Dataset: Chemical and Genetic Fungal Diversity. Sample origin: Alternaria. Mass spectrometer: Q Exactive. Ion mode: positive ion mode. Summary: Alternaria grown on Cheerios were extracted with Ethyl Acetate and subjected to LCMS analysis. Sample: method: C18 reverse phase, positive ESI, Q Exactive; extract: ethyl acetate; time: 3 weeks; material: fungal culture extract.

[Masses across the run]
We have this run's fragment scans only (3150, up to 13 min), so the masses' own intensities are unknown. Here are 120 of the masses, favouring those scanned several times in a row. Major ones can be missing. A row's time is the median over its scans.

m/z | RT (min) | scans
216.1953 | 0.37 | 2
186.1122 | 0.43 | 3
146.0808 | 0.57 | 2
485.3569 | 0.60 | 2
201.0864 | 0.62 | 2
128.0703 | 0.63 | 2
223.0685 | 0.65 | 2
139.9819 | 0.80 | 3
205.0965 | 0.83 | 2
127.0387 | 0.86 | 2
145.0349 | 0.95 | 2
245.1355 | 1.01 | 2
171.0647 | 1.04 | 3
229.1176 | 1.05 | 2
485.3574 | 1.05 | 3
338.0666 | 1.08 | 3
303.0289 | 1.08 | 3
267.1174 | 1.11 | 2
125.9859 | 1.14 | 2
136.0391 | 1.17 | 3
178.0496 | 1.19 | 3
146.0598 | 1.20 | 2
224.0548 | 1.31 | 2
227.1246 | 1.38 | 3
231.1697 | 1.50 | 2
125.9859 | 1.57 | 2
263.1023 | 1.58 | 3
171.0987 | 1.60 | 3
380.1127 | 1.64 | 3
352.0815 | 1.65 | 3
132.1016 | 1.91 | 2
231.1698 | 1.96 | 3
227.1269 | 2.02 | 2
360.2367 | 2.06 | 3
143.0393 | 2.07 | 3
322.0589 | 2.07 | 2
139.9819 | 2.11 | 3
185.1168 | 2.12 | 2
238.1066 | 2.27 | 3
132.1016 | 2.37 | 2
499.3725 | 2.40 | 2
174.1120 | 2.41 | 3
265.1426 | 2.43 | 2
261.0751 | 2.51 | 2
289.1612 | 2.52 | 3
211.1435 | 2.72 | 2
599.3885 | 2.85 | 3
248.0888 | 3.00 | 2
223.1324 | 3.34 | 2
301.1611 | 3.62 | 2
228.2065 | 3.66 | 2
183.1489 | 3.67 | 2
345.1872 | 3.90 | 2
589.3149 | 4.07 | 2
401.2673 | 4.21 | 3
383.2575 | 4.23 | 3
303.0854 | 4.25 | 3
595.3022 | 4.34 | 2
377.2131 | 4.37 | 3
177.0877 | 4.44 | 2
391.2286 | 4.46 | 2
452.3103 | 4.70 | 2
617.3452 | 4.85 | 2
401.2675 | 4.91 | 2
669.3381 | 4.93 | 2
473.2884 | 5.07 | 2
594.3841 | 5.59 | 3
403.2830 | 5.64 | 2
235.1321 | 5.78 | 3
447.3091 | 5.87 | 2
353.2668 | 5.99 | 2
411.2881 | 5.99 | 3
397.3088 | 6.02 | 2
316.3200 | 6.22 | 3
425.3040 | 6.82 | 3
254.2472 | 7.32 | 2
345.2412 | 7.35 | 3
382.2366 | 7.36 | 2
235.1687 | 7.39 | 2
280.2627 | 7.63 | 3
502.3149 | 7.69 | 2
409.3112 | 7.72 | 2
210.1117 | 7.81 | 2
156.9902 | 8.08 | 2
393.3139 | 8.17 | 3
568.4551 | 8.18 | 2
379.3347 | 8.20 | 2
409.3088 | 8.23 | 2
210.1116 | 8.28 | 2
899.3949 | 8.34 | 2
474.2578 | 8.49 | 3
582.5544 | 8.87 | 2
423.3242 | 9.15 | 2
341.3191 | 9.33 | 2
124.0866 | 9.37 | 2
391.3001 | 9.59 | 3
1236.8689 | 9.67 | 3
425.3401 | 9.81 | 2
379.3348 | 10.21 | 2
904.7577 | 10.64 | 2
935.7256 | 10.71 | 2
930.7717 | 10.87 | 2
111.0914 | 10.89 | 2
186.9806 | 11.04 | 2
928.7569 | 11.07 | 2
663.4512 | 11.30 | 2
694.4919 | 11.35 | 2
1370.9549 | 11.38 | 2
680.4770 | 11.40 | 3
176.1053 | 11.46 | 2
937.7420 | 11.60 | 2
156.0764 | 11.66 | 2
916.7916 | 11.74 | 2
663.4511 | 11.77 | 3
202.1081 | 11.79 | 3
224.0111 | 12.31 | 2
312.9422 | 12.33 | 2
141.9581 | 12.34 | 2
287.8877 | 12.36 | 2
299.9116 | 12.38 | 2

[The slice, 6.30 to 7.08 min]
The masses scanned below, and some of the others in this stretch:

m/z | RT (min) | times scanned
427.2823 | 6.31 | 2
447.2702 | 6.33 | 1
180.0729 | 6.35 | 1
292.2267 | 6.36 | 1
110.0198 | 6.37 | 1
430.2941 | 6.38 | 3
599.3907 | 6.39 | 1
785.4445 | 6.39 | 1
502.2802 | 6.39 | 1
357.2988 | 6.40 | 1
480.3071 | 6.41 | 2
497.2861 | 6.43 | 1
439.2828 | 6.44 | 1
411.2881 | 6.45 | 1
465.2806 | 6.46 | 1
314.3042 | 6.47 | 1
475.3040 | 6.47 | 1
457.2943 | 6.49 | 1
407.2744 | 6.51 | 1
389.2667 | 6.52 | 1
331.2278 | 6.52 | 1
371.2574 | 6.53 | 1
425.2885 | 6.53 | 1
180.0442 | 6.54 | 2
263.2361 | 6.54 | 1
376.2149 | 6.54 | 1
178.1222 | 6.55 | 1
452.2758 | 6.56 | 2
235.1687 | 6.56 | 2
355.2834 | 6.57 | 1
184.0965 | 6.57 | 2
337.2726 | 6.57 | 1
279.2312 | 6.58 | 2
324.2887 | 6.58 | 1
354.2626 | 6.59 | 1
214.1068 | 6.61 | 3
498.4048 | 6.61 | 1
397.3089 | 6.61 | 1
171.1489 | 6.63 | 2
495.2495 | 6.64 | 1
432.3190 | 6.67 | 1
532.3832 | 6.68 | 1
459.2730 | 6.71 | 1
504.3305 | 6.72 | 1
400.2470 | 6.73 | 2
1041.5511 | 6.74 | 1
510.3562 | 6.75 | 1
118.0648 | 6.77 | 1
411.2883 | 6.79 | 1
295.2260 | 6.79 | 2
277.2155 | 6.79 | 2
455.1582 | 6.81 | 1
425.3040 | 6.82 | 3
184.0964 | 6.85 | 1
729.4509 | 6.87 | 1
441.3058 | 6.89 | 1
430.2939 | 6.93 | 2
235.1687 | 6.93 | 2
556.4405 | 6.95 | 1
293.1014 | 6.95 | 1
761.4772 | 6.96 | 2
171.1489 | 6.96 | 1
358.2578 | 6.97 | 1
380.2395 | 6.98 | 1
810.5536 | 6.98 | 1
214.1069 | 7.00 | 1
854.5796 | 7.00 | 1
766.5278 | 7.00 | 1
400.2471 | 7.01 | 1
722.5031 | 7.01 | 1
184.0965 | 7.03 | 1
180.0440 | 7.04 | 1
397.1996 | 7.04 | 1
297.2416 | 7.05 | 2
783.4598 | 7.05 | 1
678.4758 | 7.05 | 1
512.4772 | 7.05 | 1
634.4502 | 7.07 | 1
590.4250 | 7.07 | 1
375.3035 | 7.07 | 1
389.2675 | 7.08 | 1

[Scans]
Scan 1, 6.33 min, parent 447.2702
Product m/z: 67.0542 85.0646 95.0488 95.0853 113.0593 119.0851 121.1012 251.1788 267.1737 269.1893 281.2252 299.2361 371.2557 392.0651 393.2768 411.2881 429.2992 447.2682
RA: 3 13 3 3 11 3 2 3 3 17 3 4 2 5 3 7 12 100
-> Fragments with one fitting formula: 121.1012 C9H13+, 119.0851 C9H11+, 113.0593 C6H9O2+, 95.0853 C7H11+, 95.0488 C6H7O+, 85.0646 C5H9O+, 67.0542 C5H7+. No confident formula. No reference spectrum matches.

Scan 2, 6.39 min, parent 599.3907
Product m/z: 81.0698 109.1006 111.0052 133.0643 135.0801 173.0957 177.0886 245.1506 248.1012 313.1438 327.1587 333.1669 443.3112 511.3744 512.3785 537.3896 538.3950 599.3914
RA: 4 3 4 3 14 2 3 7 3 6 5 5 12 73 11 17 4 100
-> Best ion formula, uncertain: C34H56NaO7+.
Peak formulas, by exact mass:
  81.0698 C6H9+
  111.0052 C3H4NaO3+
  135.0801 C9H11O+
  177.0886 C9H14NaO2+
  245.1506 C14H22NaO2+
  313.1438 C19H21O4+
  327.1587 C20H23O4+
  333.1669 C17H26NaO5+
  443.3112 C26H44NaO4+
  511.3744 C31H52NaO4+
  537.3896 C33H54NaO4+
  599.3914 C34H56NaO7+ precursor

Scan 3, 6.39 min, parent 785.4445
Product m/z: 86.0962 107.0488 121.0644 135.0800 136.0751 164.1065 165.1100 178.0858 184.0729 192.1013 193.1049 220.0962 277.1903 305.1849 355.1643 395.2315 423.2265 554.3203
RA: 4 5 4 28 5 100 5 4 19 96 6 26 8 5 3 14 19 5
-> Fragments with one fitting formula: 164.1065 C10H14NO+, 136.0751 C8H10NO+, 135.0800 C9H11O+. No confident formula. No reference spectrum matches.

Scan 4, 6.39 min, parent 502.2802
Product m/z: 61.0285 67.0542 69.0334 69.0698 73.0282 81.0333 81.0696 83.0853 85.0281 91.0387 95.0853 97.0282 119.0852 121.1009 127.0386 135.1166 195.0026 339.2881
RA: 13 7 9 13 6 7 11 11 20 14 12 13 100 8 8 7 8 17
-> Fragments with one fitting formula: 135.1166 C10H15+, 127.0386 C6H7O3+, 121.1009 C9H13+, 119.0852 C9H11+, 97.0282 C5H5O2+, 95.0853 C7H11+, 91.0387 C3H7O3+, 85.0281 C4H5O2+, 83.0853 C6H11+, 81.0696 C6H9+, 81.0333 C5H5O+, 73.0282 C3H5O2+, 69.0698 C5H9+, 69.0334 C4H5O+, 67.0542 C5H7+, 61.0285 C2H5O2+. Tentative formulas, best first: C25H44NO7S+, score 0.30. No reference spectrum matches.

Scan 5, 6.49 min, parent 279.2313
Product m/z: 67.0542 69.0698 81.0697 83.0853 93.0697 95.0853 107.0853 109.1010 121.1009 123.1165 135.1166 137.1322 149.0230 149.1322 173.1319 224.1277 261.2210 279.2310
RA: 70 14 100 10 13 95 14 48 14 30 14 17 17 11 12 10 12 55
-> Composition C18H31O2+; not identified further. Likely class: Fatty Acyls.
Peak formulas, by exact mass:
  67.0542 C5H7+
  69.0698 C5H9+
  81.0697 C6H9+
  83.0853 C6H11+
  93.0697 C7H9+
  95.0853 C7H11+
  107.0853 C8H11+
  109.1010 C8H13+
  121.1009 C9H13+
  123.1165 C9H15+
  135.1166 C10H15+
  137.1322 C10H17+
  149.1322 C11H17+
  261.2210 C18H29O+
  279.2310 C18H31O2+ precursor

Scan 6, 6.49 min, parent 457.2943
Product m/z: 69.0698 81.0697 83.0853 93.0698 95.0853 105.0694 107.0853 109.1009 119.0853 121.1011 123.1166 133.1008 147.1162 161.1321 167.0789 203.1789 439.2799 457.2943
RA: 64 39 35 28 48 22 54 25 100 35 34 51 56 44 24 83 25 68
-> Composition C28H41O5+; not identified further.
Peak formulas, by exact mass:
  69.0698 C5H9+
  81.0697 C6H9+
  83.0853 C6H11+
  93.0698 C7H9+
  95.0853 C7H11+
  105.0694 C8H9+
  107.0853 C8H11+
  109.1009 C8H13+
  119.0853 C9H11+
  121.1011 C9H13+
  123.1166 C9H15+
  133.1008 C10H13+
  147.1162 C11H15+
  161.1321 C12H17+
  203.1789 C15H23+
  457.2943 C28H41O5+ precursor

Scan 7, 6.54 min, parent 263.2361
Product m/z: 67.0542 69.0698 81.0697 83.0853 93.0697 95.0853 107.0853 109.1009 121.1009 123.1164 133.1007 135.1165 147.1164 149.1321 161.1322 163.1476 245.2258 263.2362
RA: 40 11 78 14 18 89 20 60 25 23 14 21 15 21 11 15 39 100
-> Composition C18H31O+; not identified further. Likely class: Fatty Acyls.
Peak formulas, by exact mass:
  67.0542 C5H7+
  69.0698 C5H9+
  81.0697 C6H9+
  83.0853 C6H11+
  93.0697 C7H9+
  95.0853 C7H11+
  107.0853 C8H11+
  109.1009 C8H13+
  121.1009 C9H13+
  123.1164 C9H15+
  133.1007 C10H13+
  135.1165 C10H15+
  147.1164 C11H15+
  149.1321 C11H17+
  161.1322 C12H17+
  163.1476 C12H19+
  245.2258 C18H29+
  263.2362 C18H31O+ precursor

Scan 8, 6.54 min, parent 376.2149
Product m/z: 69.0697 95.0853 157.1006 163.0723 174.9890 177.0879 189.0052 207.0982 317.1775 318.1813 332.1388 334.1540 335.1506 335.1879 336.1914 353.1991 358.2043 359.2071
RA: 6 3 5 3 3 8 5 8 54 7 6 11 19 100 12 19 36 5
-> Losses from the precursor: H2O to 358.2043. Fragments with one fitting formula: 157.1006 C12H13+, 69.0697 C5H9+. No confident formula. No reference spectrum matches.

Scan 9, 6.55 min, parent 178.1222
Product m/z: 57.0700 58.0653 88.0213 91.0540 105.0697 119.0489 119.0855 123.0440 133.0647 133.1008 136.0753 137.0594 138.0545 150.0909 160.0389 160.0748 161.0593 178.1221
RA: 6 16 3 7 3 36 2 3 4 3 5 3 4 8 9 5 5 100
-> Ion C11H16NO+, likely [M+H]+ of C11H15NO; structure open.
Peak formulas, by exact mass:
  57.0700 C4H9+
  58.0653 C3H8N+
  91.0540 C7H7+
  105.0697 C8H9+
  119.0489 C8H7O+
  119.0855 C9H11+
  133.0647 C9H9O+
  133.1008 C10H13+
  136.0753 C8H10NO+
  150.0909 C9H12NO+
  178.1221 C11H16NO+ precursor

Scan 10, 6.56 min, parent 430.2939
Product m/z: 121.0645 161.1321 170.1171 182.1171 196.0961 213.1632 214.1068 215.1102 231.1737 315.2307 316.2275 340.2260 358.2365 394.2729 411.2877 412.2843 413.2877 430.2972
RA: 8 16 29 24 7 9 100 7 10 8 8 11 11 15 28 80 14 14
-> [M+H]+ of C26H39NO4; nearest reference CCC(C)c1c(O)c(C(=O)C2C3C(C)CC(C)CC3C=CC2C2(C)OC2C)c(O)n1C, or a close isomer.
Peak formulas, by exact mass:
  161.1321 C12H17+
  170.1171 C9H16NO2+
  182.1171 C10H16NO2+
  196.0961 C10H14NO3+
  213.1632 C16H21+
  214.1068 C10H16NO4+
  231.1737 C16H23O+
  316.2275 C20H30NO2+
  340.2260 C22H30NO2+
  358.2365 C22H32NO3+
  394.2729 C26H36NO2+
  412.2843 C26H38NO3+
  430.2972 C26H40NO4+ precursor

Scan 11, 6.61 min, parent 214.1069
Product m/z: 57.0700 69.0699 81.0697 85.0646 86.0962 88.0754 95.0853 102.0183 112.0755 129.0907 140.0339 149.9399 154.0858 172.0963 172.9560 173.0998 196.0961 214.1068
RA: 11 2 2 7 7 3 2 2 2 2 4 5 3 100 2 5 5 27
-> Composition C10H16NO4+; not identified further.
Peak formulas, by exact mass:
  57.0700 C4H9+
  85.0646 C5H9O+
  86.0962 C5H12N+
  172.0963 C8H14NO3+
  196.0961 C10H14NO3+
  214.1068 C10H16NO4+ precursor

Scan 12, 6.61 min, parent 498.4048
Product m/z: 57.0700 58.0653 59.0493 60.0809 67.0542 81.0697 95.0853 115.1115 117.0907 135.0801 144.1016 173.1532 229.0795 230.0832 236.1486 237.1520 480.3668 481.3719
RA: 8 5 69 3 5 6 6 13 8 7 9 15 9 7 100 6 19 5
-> Fragments with one fitting formula: 173.1532 C10H21O2+, 144.1016 C7H14NO2+, 135.0801 C9H11O+, 117.0907 C6H13O2+, 115.1115 C7H15O+, 95.0853 C7H11+, 81.0697 C6H9+, 67.0542 C5H7+, 59.0493 C3H7O+, 58.0653 C3H8N+, 57.0700 C4H9+. No confident formula. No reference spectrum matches.

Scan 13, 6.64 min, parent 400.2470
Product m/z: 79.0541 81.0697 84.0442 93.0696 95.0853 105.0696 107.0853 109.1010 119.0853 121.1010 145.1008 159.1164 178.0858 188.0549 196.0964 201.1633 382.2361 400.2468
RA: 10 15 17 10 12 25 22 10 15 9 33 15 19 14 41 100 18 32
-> Altersetin, C24H33NO4, [M+H]+, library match (level 2). SMILES CC=CC=CC1C=CC2CC(C)CCC2C1(C)C(O)=C1C(=O)C(C(C)O)N=C1O Could also be CC=CC=CC1C=CC2CC(C)CCC2C1(C)C(=O)c1c(O)[nH]c(C(C)O)c1O. Compound class: Pyrrolines.
Peak formulas, by exact mass:
  79.0541 C6H7+
  81.0697 C6H9+
  84.0442 C4H6NO+
  93.0696 C7H9+
  95.0853 C7H11+
  105.0696 C8H9+
  107.0853 C8H11+
  109.1010 C8H13+
  119.0853 C9H11+
  121.1010 C9H13+
  145.1008 C11H13+
  159.1164 C12H15+
  178.0858 C10H12NO2+
  196.0964 C10H14NO3+
  201.1633 C15H21+
  382.2361 C24H32NO3+
  400.2468 C24H34NO4+ precursor

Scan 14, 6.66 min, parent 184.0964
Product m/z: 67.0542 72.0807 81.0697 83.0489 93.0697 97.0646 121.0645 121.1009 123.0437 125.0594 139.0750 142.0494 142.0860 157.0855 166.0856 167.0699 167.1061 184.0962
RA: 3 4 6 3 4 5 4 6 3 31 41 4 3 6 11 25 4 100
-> Ion C9H14NO3+, likely [M+H]+ of C9H13NO3; structure open.
Peak formulas, by exact mass:
  67.0542 C5H7+
  72.0807 C4H10N+
  81.0697 C6H9+
  83.0489 C5H7O+
  93.0697 C7H9+
  97.0646 C6H9O+
  121.0645 C8H9O+
  123.0437 C7H7O2+
  125.0594 C7H9O2+
  139.0750 C8H11O2+
  142.0494 C6H8NO3+
  142.0860 C7H12NO2+
  157.0855 C8H13O3+
  166.0856 C9H12NO2+
  167.0699 C9H11O3+
  184.0962 C9H14NO3+ precursor
Ranked candidates for C9H13NO3 [M+H]+:
  3-Aipta, CC(=O)C1=C(O)C(C(C)C)NC1=O: 0.15
  other: 0.85

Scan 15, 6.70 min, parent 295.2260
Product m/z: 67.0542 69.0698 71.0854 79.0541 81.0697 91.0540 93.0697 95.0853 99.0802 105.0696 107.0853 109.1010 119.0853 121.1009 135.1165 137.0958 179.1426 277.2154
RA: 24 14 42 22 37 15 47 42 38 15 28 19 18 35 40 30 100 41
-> FA 18:3;O, C18H30O3, [M+H]+ (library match). Class: fatty acid.
Peak formulas, by exact mass:
  67.0542 C5H7+
  69.0698 C5H9+
  71.0854 C5H11+
  79.0541 C6H7+
  81.0697 C6H9+
  91.0540 C7H7+
  93.0697 C7H9+
  95.0853 C7H11+
  99.0802 C6H11O+
  105.0696 C8H9+
  107.0853 C8H11+
  109.1010 C8H13+
  119.0853 C9H11+
  121.1009 C9H13+
  135.1165 C10H15+
  137.0958 C9H13O+
  179.1426 C12H19O+
  277.2154 C18H29O2+

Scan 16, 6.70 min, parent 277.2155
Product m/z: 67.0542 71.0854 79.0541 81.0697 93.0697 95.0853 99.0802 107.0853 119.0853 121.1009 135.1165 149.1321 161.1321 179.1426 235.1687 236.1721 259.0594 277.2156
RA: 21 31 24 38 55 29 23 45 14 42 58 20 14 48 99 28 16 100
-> Appears at about the same time as scan 15, and together they fit one molecule, C18H30O3, as [M+H]+ there and [M+H-H2O]+ here. The ion is then C18H29O2+.
Peak formulas, by exact mass:
  67.0542 C5H7+
  71.0854 C5H11+
  79.0541 C6H7+
  81.0697 C6H9+
  93.0697 C7H9+
  95.0853 C7H11+
  99.0802 C6H11O+
  107.0853 C8H11+
  119.0853 C9H11+
  121.1009 C9H13+
  135.1165 C10H15+
  149.1321 C11H17+
  161.1321 C12H17+
  179.1426 C12H19O+
  235.1687 C15H23O2+
  277.2156 C18H29O2+ precursor

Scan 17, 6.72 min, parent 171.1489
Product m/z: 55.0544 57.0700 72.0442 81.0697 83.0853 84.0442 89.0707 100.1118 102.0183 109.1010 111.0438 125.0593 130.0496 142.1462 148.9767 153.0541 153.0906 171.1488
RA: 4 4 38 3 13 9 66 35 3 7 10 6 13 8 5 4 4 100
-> Ion C9H19N2O+, likely [M+H]+ of C9H18N2O; structure open.
Peak formulas, by exact mass:
  55.0544 C4H7+
  57.0700 C4H9+
  72.0442 C3H6NO+
  81.0697 C6H9+
  83.0853 C6H11+
  84.0442 C4H6NO+
  89.0707 C3H9N2O+
  100.1118 C6H14N+
  109.1010 C8H13+
  171.1488 C9H19N2O+ precursor
Ranked candidates for C9H18N2O [M+H]+:
  3-Cyclohexyl-1,1-dimethylurea, CN(C)C(=O)NC1CCCCC1: 0.14
  other: 0.86

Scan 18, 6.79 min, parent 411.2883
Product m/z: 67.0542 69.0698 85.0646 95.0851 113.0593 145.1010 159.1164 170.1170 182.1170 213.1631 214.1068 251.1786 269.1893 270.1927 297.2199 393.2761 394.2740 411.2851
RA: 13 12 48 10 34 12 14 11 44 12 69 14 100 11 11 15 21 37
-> Composition C27H39O3+; not identified further. Likely class: Steroids and steroid derivatives.
Peak formulas, by exact mass:
  67.0542 C5H7+
  69.0698 C5H9+
  85.0646 C5H9O+
  95.0851 C7H11+
  113.0593 C6H9O2+
  145.1010 C11H13+
  159.1164 C12H15+
  213.1631 C16H21+
  251.1786 C19H23+
  269.1893 C19H25O+
  297.2199 C21H29O+
  411.2851 C27H39O3+ precursor

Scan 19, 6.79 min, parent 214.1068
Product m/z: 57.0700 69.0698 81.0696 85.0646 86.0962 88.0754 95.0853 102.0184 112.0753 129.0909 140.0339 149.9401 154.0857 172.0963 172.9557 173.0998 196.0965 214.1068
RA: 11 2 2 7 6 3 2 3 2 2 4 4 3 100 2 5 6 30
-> Composition C10H16NO4+; not identified further.
Peak formulas, by exact mass:
  57.0700 C4H9+
  85.0646 C5H9O+
  86.0962 C5H12N+
  172.0963 C8H14NO3+
  196.0965 C10H14NO3+
  214.1068 C10H16NO4+ precursor

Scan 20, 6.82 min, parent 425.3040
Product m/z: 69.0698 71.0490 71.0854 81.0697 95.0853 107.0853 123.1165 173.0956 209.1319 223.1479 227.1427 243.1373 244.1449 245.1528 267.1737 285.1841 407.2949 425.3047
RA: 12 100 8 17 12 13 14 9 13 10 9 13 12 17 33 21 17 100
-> Composition C28H41O3+; not identified further.
Peak formulas, by exact mass:
  69.0698 C5H9+
  71.0490 C4H7O+
  71.0854 C5H11+
  81.0697 C6H9+
  95.0853 C7H11+
  107.0853 C8H11+
  123.1165 C9H15+
  173.0956 C12H13O+
  209.1319 C16H17+
  223.1479 C17H19+
  227.1427 C16H19O+
  243.1373 C16H19O2+
  244.1449 C16H20O2+•
  245.1528 C16H21O2+
  267.1737 C19H23O+
  285.1841 C19H25O2+
  407.2949 C28H39O2+
  425.3047 C28H41O3+ precursor

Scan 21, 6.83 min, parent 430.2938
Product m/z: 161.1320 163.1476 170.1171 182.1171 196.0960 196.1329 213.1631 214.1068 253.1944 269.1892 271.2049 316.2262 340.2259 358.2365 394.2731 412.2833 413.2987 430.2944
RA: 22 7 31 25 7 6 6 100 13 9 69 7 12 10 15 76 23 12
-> Level 3: C26H39NO4 | [M+H]+ | O1C(C)C1(C)C1C=CC2CC(C)CC(C)C2C1C(=O)c1c(O)c(C(C)CC)n(C)c1O or isomer.
Peak formulas, by exact mass:
  161.1320 C12H17+
  163.1476 C12H19+
  170.1171 C9H16NO2+
  182.1171 C10H16NO2+
  196.0960 C10H14NO3+
  196.1329 C11H18NO2+
  213.1631 C16H21+
  214.1068 C10H16NO4+
  316.2262 C20H30NO2+
  340.2259 C22H30NO2+
  358.2365 C22H32NO3+
  394.2731 C26H36NO2+
  412.2833 C26H38NO3+
  430.2944 C26H40NO4+ precursor

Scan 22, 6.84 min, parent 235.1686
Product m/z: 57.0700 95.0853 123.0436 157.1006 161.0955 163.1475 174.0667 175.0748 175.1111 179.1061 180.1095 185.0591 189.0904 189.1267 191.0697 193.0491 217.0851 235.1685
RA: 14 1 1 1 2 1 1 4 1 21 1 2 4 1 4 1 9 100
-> Ion C15H23O2+, likely [M+H]+ of C15H22O2; structure open.
Peak formulas, by exact mass:
  57.0700 C4H9+
  95.0853 C7H11+
  123.0436 C7H7O2+
  157.1006 C12H13+
  161.0955 C11H13O+
  163.1475 C12H19+
  175.1111 C12H15O+
  179.1061 C11H15O2+
  189.1267 C13H17O+
  235.1685 C15H23O2+ precursor
Ranked candidates for C15H22O2 [M+H]+:
  3,5-Ditert-butyl-4-hydroxybenzaldehyde, CC(C)(C)c1cc(C=O)cc(C(C)(C)C)c1O: 0.39
  3,5-Di-tert-butylsalicylaldehyde, CC(C)(C)c1cc(C=O)c(O)c(C(C)(C)C)c1: 0.19
  3,5-Di-tert-butylbenzoic acid, CC(C)(C)c1cc(C(=O)O)cc(C(C)(C)C)c1: 0.04
  other: 0.38

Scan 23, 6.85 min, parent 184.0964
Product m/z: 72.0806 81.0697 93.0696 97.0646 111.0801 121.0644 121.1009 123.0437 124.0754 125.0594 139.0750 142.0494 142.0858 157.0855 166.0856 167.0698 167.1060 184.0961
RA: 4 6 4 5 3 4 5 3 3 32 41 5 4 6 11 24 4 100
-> Ion C9H14NO3+, likely [M+H]+ of C9H13NO3; structure open.
Peak formulas, by exact mass:
  72.0806 C4H10N+
  81.0697 C6H9+
  93.0696 C7H9+
  97.0646 C6H9O+
  111.0801 C7H11O+
  121.0644 C8H9O+
  123.0437 C7H7O2+
  124.0754 C7H10NO+
  125.0594 C7H9O2+
  139.0750 C8H11O2+
  142.0494 C6H8NO3+
  142.0858 C7H12NO2+
  157.0855 C8H13O3+
  166.0856 C9H12NO2+
  167.0698 C9H11O3+
  184.0961 C9H14NO3+ precursor
Ranked candidates for C9H13NO3 [M+H]+:
  3-Aipta, CC(=O)C1=C(O)C(C(C)C)NC1=O: 0.15
  other: 0.85

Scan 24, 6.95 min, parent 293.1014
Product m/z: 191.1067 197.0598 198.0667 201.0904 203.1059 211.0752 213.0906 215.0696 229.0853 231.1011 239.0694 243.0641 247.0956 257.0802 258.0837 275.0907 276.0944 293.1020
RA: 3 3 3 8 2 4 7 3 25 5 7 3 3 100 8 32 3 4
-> Level 2: Altenuene | C15H16O6 | [M+H]+ | COc1cc(O)c2c(c1)C1=CC(O)C(O)CC1(C)OC2=O. (Organoheterocyclic compounds / Benzopyrans).
Peak formulas, by exact mass:
  191.1067 C12H15O2+
  197.0598 C13H9O2+
  201.0904 C13H13O2+
  203.1059 C13H15O2+
  211.0752 C14H11O2+
  213.0906 C14H13O2+
  215.0696 C13H11O3+
  229.0853 C14H13O3+
  231.1011 C14H15O3+
  239.0694 C15H11O3+
  257.0802 C15H13O4+
  275.0907 C15H15O5+
  293.1020 C15H17O6+ precursor

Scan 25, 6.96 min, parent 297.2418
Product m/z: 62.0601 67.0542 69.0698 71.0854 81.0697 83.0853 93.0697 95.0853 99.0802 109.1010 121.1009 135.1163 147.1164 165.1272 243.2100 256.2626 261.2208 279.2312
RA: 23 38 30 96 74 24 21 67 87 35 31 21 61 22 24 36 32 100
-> Composition C18H33O3+; not identified further.
Peak formulas, by exact mass:
  67.0542 C5H7+
  69.0698 C5H9+
  71.0854 C5H11+
  81.0697 C6H9+
  83.0853 C6H11+
  93.0697 C7H9+
  95.0853 C7H11+
  99.0802 C6H11O+
  109.1010 C8H13+
  121.1009 C9H13+
  135.1163 C10H15+
  147.1164 C11H15+
  165.1272 C11H17O+
  243.2100 C18H27+
  261.2208 C18H29O+
  279.2312 C18H31O2+

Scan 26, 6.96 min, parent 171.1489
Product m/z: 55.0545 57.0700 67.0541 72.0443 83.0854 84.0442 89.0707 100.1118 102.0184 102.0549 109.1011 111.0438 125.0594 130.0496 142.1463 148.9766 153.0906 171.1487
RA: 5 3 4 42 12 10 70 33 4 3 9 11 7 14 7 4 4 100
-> Ion C9H19N2O+, likely [M+H]+ of C9H18N2O; structure open.
Peak formulas, by exact mass:
  55.0545 C4H7+
  57.0700 C4H9+
  67.0541 C5H7+
  72.0443 C3H6NO+
  83.0854 C6H11+
  84.0442 C4H6NO+
  89.0707 C3H9N2O+
  100.1118 C6H14N+
  109.1011 C8H13+
  171.1487 C9H19N2O+ precursor
Ranked candidates for C9H18N2O [M+H]+:
  3-Cyclohexyl-1,1-dimethylurea, CN(C)C(=O)NC1CCCCC1: 0.14
  other: 0.86

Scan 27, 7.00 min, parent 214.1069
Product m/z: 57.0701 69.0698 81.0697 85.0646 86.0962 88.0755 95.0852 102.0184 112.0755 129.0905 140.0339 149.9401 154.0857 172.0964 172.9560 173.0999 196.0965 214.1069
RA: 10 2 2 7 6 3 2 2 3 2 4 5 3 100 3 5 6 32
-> Composition C10H16NO4+; not identified further.
Peak formulas, by exact mass:
  57.0701 C4H9+
  85.0646 C5H9O+
  86.0962 C5H12N+
  140.0339 C6H6NO3+
  172.0964 C8H14NO3+
  196.0965 C10H14NO3+
  214.1069 C10H16NO4+ precursor

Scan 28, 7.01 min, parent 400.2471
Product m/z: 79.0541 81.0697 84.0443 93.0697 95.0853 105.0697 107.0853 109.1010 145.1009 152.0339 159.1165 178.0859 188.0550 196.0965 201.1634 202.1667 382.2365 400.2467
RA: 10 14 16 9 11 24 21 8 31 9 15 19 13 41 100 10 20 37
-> Level 3: C24H33NO4 | [M+H]+ | Altersetin or isomer | C1(C)CCC2C(C=CC(C=CC=CC)C2(C)C(O)=C2C(=O)C(C(C)O)N=C2O)C1 Ambiguous: CC=CC=CC1C=CC2CC(C)CCC2C1(C)C(=O)c1c(O)[nH]c(C(C)O)c1O fits too. Class: Organoheterocyclic compounds / Pyrrolines.
Peak formulas, by exact mass:
  79.0541 C6H7+
  81.0697 C6H9+
  84.0443 C4H6NO+
  93.0697 C7H9+
  95.0853 C7H11+
  105.0697 C8H9+
  107.0853 C8H11+
  109.1010 C8H13+
  145.1009 C11H13+
  152.0339 C7H6NO3+
  159.1165 C12H15+
  178.0859 C10H12NO2+
  196.0965 C10H14NO3+
  201.1634 C15H21+
  382.2365 C24H32NO3+
  400.2467 C24H34NO4+ precursor

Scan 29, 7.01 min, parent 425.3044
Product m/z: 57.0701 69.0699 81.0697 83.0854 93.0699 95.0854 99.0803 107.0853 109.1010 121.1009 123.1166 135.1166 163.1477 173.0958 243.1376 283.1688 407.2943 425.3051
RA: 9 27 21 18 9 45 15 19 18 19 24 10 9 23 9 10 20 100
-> Composition C28H41O3+; not identified further.
Peak formulas, by exact mass:
  57.0701 C4H9+
  69.0699 C5H9+
  81.0697 C6H9+
  83.0854 C6H11+
  93.0699 C7H9+
  95.0854 C7H11+
  99.0803 C6H11O+
  107.0853 C8H11+
  109.1010 C8H13+
  121.1009 C9H13+
  123.1166 C9H15+
  135.1166 C10H15+
  163.1477 C12H19+
  173.0958 C12H13O+
  243.1376 C16H19O2+
  283.1688 C19H23O2+
  407.2943 C28H39O2+
  425.3051 C28H41O3+ precursor

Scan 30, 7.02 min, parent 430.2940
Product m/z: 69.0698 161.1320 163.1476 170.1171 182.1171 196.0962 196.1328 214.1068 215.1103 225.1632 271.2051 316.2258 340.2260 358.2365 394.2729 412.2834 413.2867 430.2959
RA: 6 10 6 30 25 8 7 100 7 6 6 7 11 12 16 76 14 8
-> Level 2: C26H39NO4 | [M+H]+ | C1C(C)CC(C)C2C1C=CC(C1(C)OC1C)C2C(=O)c1c(O)c(C(C)CC)n(C)c1O.
Peak formulas, by exact mass:
  69.0698 C5H9+
  161.1320 C12H17+
  163.1476 C12H19+
  170.1171 C9H16NO2+ from *c1c(O)c(C(C)CC)n(C)c1O
  182.1171 C10H16NO2+
  196.0962 C10H14NO3+ from *C(=O)c1c(O)c(C(C)CC)n(C)c1O
  196.1328 C11H18NO2+
  214.1068 C10H16NO4+
  225.1632 C17H21+
  316.2258 C20H30NO2+
  340.2260 C22H30NO2+
  358.2365 C22H32NO3+ from *C1C=CC2CC(C)CC(C)C2C1C(=O)c1c(O)c(C(C)CC)n(C)c1O
  394.2729 C26H36NO2+
  412.2834 C26H38NO3+
  430.2959 C26H40NO4+ precursor

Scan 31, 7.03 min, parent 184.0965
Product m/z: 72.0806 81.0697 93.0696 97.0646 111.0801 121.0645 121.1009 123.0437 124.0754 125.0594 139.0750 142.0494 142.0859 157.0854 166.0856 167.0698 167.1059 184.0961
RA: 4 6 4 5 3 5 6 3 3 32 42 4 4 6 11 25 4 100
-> Ion C9H14NO3+, likely [M+H]+ of C9H13NO3; structure open.
Peak formulas, by exact mass:
  72.0806 C4H10N+
  81.0697 C6H9+
  93.0696 C7H9+
  97.0646 C6H9O+
  111.0801 C7H11O+
  121.0645 C8H9O+
  123.0437 C7H7O2+
  124.0754 C7H10NO+
  125.0594 C7H9O2+
  139.0750 C8H11O2+
  142.0494 C6H8NO3+
  142.0859 C7H12NO2+
  157.0854 C8H13O3+
  166.0856 C9H12NO2+
  167.0698 C9H11O3+
  184.0961 C9H14NO3+ precursor
Ranked candidates for C9H13NO3 [M+H]+:
  3-Aipta, CC(=O)C1=C(O)C(C(C)C)NC1=O: 0.15
  other: 0.85

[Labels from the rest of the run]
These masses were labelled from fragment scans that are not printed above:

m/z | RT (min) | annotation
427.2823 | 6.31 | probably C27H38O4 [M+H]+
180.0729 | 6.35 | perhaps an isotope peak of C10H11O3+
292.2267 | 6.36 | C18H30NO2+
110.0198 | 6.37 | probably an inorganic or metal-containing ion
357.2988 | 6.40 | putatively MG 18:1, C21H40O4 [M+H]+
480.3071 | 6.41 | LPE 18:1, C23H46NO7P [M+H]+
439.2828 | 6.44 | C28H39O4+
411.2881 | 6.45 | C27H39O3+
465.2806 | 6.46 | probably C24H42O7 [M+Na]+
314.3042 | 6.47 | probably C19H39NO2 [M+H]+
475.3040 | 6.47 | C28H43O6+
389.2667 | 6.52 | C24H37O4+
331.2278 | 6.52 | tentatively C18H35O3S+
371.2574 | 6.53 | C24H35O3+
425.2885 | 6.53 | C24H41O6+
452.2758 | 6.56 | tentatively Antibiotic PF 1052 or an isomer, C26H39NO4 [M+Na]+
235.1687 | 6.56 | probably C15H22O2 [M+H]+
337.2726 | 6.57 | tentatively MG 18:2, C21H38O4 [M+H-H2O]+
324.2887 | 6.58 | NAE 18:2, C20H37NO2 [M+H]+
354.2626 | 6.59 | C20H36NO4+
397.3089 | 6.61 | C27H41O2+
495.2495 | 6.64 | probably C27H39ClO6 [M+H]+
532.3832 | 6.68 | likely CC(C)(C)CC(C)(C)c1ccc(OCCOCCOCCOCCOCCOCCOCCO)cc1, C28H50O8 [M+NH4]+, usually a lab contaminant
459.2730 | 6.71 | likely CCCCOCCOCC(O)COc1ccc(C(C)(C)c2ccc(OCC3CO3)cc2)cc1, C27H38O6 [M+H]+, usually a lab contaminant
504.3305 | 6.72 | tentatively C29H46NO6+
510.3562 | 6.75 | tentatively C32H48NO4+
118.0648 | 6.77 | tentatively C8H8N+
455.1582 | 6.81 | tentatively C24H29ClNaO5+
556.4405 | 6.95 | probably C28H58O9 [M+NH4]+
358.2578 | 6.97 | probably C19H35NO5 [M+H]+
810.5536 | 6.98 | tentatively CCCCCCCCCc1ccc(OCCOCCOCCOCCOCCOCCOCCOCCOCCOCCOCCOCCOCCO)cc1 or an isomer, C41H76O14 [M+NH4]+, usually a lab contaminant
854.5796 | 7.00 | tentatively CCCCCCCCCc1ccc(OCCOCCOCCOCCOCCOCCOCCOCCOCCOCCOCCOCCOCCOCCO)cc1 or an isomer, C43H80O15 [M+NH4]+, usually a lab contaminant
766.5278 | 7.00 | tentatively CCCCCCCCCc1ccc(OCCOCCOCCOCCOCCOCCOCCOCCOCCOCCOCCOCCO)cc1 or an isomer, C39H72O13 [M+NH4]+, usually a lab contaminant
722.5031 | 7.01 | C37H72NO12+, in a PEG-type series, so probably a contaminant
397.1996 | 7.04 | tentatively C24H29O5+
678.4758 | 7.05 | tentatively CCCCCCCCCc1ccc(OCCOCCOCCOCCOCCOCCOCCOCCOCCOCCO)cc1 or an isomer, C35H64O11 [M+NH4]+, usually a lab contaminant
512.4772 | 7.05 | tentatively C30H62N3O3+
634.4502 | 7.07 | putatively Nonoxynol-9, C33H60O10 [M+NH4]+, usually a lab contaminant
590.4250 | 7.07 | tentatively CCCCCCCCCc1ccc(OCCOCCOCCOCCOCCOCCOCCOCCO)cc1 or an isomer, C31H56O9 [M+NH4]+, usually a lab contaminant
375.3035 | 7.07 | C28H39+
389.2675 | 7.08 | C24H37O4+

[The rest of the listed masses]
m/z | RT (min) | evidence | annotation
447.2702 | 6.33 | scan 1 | no label
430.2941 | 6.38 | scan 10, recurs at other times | tentatively CCC(C)c1c(O)c(C(=O)C2C3C(C)CC(C)CC3C=CC2C2(C)OC2C)c(O)n1C or an isomer, C26H39NO4 [M+H]+ (perhaps background, or a peak's tail)
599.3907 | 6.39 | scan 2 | tentatively C34H56NaO7+
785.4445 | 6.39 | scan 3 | no label
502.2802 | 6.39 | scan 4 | no label
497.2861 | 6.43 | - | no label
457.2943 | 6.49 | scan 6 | C28H41O5+
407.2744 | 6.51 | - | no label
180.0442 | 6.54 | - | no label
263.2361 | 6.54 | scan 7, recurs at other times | C18H31O+ (perhaps background, or a peak's tail)
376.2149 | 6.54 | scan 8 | no label
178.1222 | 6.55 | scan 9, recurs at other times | probably C11H15NO [M+H]+ (perhaps background, or a peak's tail)
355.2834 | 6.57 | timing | probably [M+H]+ of the molecule that gives 337.2726 (tentatively MG 18:2)
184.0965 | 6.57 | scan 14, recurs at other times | probably C9H13NO3 [M+H]+ (perhaps background, or a peak's tail)
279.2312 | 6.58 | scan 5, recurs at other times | C18H31O2+ (perhaps background, or a peak's tail)
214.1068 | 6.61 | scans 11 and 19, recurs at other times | C10H16NO4+ (perhaps background, or a peak's tail)
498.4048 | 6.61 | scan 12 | no label
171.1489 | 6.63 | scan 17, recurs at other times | probably C9H18N2O [M+H]+ (perhaps background, or a peak's tail)
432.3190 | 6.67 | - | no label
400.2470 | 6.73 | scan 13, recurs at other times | putatively Altersetin or an isomer, C24H33NO4 [M+H]+ (perhaps background, or a peak's tail)
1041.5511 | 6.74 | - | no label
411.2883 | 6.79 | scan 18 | C27H39O3+
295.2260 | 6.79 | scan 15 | putatively FA 18:3;O, C18H30O3 [M+H]+
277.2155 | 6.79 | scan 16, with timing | probably [M+H-H2O]+ of the molecule that gives 295.2260 (putatively FA 18:3;O)
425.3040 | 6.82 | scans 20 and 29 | C28H41O3+
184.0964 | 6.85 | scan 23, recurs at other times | probably C9H13NO3 [M+H]+ (perhaps background, or a peak's tail)
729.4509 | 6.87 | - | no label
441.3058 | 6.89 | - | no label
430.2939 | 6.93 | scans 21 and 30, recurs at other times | putatively CCC(C)c1c(O)c(C(=O)C2C3C(C)CC(C)CC3C=CC2C2(C)OC2C)c(O)n1C, C26H39NO4 [M+H]+ (perhaps background, or a peak's tail)
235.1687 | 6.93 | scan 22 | probably C15H22O2 [M+H]+
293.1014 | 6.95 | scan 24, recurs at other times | putatively Altenuene, C15H16O6 [M+H]+ (perhaps background, or a peak's tail)
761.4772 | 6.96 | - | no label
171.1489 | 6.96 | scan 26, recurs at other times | probably C9H18N2O [M+H]+ (perhaps background, or a peak's tail)
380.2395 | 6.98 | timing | probably [M+Na]+ of the molecule that gives 358.2578 (C19H35NO5)
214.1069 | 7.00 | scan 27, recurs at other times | C10H16NO4+ (perhaps background, or a peak's tail)
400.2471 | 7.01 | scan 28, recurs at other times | tentatively Altersetin or an isomer, C24H33NO4 [M+H]+ (perhaps background, or a peak's tail)
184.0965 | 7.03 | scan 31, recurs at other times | probably C9H13NO3 [M+H]+ (perhaps background, or a peak's tail)
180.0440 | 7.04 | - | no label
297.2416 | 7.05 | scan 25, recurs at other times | C18H33O3+ (perhaps background, or a peak's tail)
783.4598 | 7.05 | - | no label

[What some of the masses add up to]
- At 6.57 min, 2 masses probably come from one molecule, tentatively MG 18:2 (C21H38O4): 337.2726 [M+H-H2O]+ and 355.2834 [M+H]+.
- At 6.79 min, 2 masses probably come from one molecule, putatively FA 18:3;O (C18H30O3): 295.2260 [M+H]+ and 277.2155 [M+H-H2O]+.
- At 6.97 min, 2 masses probably come from one molecule, C19H35NO5: 358.2578 [M+H]+ and 380.2395 [M+Na]+.